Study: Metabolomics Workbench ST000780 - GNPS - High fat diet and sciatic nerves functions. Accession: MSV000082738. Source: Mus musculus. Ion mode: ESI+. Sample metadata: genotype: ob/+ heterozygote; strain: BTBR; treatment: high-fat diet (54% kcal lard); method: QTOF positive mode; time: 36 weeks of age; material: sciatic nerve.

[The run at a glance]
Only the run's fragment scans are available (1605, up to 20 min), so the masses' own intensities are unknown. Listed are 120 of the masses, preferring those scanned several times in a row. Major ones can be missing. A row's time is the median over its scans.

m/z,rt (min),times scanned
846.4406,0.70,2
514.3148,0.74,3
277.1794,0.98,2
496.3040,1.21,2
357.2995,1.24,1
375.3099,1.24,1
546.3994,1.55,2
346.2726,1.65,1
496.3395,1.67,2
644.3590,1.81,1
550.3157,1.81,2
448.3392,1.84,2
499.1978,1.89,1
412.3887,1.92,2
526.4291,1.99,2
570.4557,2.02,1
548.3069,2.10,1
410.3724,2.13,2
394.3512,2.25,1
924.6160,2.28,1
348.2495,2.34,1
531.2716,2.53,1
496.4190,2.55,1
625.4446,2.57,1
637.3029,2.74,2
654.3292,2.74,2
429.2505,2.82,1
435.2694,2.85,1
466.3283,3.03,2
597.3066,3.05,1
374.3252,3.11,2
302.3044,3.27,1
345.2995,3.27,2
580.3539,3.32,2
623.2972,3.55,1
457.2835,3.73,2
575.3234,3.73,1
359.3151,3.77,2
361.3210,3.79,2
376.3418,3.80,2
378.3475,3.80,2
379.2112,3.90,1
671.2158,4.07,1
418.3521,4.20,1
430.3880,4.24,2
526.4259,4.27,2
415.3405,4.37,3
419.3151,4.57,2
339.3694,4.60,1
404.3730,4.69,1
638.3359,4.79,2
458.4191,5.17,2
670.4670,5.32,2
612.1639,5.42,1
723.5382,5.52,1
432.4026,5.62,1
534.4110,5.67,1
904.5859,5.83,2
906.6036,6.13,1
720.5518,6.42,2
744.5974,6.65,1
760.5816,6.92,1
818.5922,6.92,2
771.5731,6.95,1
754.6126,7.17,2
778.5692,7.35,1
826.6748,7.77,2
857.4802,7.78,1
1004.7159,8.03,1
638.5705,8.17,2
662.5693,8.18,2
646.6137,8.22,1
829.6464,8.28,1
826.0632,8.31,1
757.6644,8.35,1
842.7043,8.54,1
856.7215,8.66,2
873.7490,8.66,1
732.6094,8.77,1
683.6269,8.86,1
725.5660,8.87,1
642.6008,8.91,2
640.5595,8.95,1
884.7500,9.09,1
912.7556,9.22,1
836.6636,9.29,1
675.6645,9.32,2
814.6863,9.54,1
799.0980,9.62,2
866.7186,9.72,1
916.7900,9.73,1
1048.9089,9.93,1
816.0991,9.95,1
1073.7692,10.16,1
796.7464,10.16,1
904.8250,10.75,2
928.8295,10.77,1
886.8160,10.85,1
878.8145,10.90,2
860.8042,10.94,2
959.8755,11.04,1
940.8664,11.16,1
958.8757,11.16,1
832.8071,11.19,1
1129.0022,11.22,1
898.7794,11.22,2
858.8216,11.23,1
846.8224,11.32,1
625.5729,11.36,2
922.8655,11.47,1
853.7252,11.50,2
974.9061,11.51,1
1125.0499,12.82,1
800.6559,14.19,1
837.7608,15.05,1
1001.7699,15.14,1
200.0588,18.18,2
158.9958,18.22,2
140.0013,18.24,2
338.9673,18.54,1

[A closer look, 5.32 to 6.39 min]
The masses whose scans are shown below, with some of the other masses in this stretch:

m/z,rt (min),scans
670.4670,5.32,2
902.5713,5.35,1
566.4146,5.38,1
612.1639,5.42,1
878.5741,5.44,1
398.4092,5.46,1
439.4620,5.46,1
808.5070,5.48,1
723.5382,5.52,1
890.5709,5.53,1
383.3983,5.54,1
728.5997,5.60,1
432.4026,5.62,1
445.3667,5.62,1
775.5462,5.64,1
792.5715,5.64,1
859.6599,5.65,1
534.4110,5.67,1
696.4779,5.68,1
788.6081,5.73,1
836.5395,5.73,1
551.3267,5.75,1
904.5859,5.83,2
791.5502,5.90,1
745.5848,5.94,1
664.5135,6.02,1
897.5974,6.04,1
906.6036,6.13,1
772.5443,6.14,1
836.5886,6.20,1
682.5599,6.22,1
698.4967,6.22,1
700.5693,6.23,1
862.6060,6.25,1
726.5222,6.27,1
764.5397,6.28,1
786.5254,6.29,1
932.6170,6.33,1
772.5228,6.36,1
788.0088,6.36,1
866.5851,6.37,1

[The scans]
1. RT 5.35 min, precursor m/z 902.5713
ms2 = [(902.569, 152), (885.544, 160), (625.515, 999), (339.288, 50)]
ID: C47H85NO13P+; most likely C47H81O13P as [M+NH4]+. No structure assigned. Likely class: Glycerophospholipids.
Peak formulas, by exact mass:
  339.288 C21H39O3+
  885.544 C47H82O13P+ loss of NH3
  902.569 C47H85NO13P+ precursor

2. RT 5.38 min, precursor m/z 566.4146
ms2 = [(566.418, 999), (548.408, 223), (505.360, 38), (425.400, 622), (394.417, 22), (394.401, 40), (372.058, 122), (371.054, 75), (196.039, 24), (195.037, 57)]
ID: Lipid: LPE 24:0 (C29H60NO7P, [M+H]+).
Peak formulas, by exact mass:
  425.400 C27H53O3+ loss of C2H8NO4P
  548.408 C29H59NO6P+ loss of H2O
  566.418 C29H61NO7P+ precursor

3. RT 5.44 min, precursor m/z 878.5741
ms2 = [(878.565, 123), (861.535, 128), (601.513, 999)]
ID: C45H85NO13P+; most likely C45H81O13P as [M+NH4]+. No structure assigned.

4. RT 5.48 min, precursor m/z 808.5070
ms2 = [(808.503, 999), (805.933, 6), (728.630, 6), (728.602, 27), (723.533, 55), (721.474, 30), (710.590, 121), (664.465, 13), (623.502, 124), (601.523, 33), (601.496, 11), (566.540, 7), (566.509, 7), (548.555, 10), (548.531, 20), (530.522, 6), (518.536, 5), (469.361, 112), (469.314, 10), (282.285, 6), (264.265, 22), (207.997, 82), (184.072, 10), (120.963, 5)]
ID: phosphatidylserine; PS 38:6; C44H74NO10P; [M+H]+.
Peak formulas, by exact mass:
  469.314 C26H45O7+

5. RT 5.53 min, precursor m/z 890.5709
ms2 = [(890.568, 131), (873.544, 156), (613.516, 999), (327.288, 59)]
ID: C46H85NO13P+; most likely C46H81O13P as [M+NH4]+. No structure assigned. Likely class: Glycerophospholipids.
Peak formulas, by exact mass:
  327.288 C20H39O3+
  613.516 C40H69O4+
  873.544 C46H82O13P+ loss of NH3
  890.568 C46H85NO13P+ precursor

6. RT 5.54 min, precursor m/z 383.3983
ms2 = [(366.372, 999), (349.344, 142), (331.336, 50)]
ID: Composition C24H51N2O+; not identified further.
Peak formulas, by exact mass:
  366.372 C24H48NO+ loss of NH3

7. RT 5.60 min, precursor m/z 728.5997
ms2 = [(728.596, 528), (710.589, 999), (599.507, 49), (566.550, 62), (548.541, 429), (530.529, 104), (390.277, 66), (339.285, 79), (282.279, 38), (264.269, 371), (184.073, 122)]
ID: The fragments point to hexosylceramide: HexCer 18:1;O2/18:0, C42H81NO8, [M+H]+.
Peak formulas, by exact mass:
  264.269 C18H34N+
  390.277 C27H36NO+
  530.529 C36H68NO+ loss of C6H14O7
  548.541 C36H70NO2+ loss of C6H12O6
  566.550 C36H72NO3+ loss of C6H10O5
  599.507 C39H67O4+
  710.589 C42H80NO7+ loss of H2O
  728.596 C42H82NO8+ precursor

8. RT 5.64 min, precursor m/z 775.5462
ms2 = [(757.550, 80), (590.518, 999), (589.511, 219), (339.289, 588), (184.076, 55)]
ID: Ion formula probably C42H80O10P+.
Peak formulas, by exact mass:
  339.289 C21H39O3+

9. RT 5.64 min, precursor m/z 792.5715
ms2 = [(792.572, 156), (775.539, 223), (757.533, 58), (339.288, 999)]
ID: C42H83NO10P+; most likely C42H79O10P as [M+NH4]+. No structure assigned.
Peak formulas, by exact mass:
  339.288 C21H39O3+
  792.572 C42H83NO10P+ precursor

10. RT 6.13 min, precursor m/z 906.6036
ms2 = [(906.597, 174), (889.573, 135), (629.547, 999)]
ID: Tentatively the lipid PI 38:3 (C47H85O13P, [M+NH4]+).
Peak formulas, by exact mass:
  629.547 C41H73O4+
  906.597 C47H89NO13P+ precursor

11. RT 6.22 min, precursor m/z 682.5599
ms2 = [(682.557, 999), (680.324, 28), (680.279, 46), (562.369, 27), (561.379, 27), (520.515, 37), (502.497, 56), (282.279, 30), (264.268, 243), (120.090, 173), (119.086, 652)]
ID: Composition C40H76NO7+; not identified further.
Peak formulas, by exact mass:
  119.086 C9H11+
  264.268 C18H34N+
  282.279 C18H36NO+
  502.497 C34H64NO+ loss of C6H12O6
  682.557 C40H76NO7+ precursor

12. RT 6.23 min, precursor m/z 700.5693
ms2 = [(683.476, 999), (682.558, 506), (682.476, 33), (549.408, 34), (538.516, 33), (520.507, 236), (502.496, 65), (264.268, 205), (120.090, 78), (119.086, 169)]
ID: Tentatively the lipid HexCer 34:1;O2 (C40H77NO8, [M+H]+).
Peak formulas, by exact mass:
  119.086 C9H11+
  264.268 C18H34N+
  502.496 C34H64NO+ loss of C6H14O7
  520.507 C34H66NO2+ loss of C6H12O6
  682.558 C40H76NO7+ loss of H2O

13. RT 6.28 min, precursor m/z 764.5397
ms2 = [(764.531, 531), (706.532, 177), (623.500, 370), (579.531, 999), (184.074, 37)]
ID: Fragments are those of a phosphatidylserine. Mass fits PS 34:0, C40H78NO10P, as [M+H]+.
Peak formulas, by exact mass:
  579.531 C37H71O4+ loss of C3H8NO6P
  623.500 C34H72O7P+ loss of C6H7NO3

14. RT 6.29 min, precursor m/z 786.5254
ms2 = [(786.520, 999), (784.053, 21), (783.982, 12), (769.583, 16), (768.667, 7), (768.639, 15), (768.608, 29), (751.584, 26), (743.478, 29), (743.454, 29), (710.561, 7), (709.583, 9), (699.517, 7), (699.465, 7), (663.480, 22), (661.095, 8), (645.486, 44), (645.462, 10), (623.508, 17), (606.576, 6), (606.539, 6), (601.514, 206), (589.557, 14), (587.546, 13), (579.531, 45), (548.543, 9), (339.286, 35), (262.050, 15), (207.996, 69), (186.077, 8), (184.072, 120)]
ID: Appears at about the same time as scan 13, and the two masses fit one molecule, C40H78NO10P, as [M+H]+ there and [M+Na]+ here. Going by this scan only: Fragments are those of a phosphatidylserine. Mass fits PS 36:3, C42H76NO10P, as [M+H]+.
Peak formulas, by exact mass:
  548.543 C36H70NO2+
  579.531 C37H71O4+
  589.557 C39H73O3+ loss of C3H4NO7P
  645.462 C39H66O5P+
  645.486 C36H70O7P+ loss of C6H7NO3
  743.478 C39H70NO10P+•
  786.520 C42H77NO10P+ precursor

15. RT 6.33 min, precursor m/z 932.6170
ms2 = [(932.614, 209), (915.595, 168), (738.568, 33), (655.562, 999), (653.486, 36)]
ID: Level 3: PI 40:4 | C49H87O13P | [M+NH4]+.
Peak formulas, by exact mass:
  915.595 C49H88O13P+ loss of NH3
  932.614 C49H91NO13P+ precursor

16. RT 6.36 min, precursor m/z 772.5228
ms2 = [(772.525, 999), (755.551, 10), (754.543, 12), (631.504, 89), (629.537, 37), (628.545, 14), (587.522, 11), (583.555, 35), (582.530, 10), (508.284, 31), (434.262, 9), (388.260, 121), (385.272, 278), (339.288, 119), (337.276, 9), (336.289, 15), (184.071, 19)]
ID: Composition C45H75NO7P+; not identified further.
Peak formulas, by exact mass:
  336.289 C21H38NO2+
  339.288 C21H39O3+
  388.260 C20H39NO4P+
  508.284 C27H43NO6P+
  628.545 C44H70NO+ loss of CH5O6P
  772.525 C45H75NO7P+ precursor

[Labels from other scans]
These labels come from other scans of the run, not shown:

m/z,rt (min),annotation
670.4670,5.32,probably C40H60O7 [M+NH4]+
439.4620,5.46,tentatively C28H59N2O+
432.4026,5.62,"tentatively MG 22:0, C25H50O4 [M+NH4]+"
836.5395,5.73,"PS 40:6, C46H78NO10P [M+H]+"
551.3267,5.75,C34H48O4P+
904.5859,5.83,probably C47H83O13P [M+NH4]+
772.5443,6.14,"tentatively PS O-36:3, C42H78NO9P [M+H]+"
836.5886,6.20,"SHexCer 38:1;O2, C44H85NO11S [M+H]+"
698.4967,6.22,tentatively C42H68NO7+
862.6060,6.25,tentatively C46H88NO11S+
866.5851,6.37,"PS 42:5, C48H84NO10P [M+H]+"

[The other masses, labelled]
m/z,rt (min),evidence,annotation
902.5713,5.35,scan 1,probably C47H81O13P [M+NH4]+
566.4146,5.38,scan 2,"LPE 24:0, C29H60NO7P [M+H]+"
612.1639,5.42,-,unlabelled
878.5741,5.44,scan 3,probably C45H81O13P [M+NH4]+
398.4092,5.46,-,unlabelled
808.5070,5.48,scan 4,"PS 38:6, C44H74NO10P [M+H]+"
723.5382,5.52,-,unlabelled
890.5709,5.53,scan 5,probably C46H81O13P [M+NH4]+
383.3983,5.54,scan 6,C24H51N2O+
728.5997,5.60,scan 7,"HexCer 18:1;O2/18:0, C42H81NO8 [M+H]+"
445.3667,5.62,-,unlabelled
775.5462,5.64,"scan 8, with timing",probably [M+H]+ of the molecule that gives 792.5715 (C42H79O10P)
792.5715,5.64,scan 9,probably C42H79O10P [M+NH4]+
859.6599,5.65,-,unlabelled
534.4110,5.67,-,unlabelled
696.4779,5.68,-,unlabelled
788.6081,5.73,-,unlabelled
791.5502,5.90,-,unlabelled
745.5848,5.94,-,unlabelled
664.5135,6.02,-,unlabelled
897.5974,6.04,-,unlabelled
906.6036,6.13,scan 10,"tentatively PI 38:3, C47H85O13P [M+NH4]+"
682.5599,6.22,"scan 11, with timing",probably [M+H-H2O]+ of the molecule that gives 700.5693 (tentatively HexCer 34:1;O2)
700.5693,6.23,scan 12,"tentatively HexCer 34:1;O2, C40H77NO8 [M+H]+"
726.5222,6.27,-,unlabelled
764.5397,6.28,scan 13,"PS 34:0, C40H78NO10P [M+H]+"
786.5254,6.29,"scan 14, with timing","PS 36:3, C42H76NO10P [M+H]+, though it may just be [M+Na]+ of the molecule that gives 764.5397 (PS 34:0)"
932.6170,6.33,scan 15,"PI 40:4, C49H87O13P [M+NH4]+"
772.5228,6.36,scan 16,C45H75NO7P+
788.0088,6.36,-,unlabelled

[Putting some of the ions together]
- At 5.64 min, 2 masses probably come from one molecule, C42H79O10P: 792.5715 [M+NH4]+ and 775.5462 [M+H]+.
- At 6.23 min, 2 masses probably come from one molecule, tentatively HexCer 34:1;O2 (C40H77NO8): 700.5693 [M+H]+ and 682.5599 [M+H-H2O]+.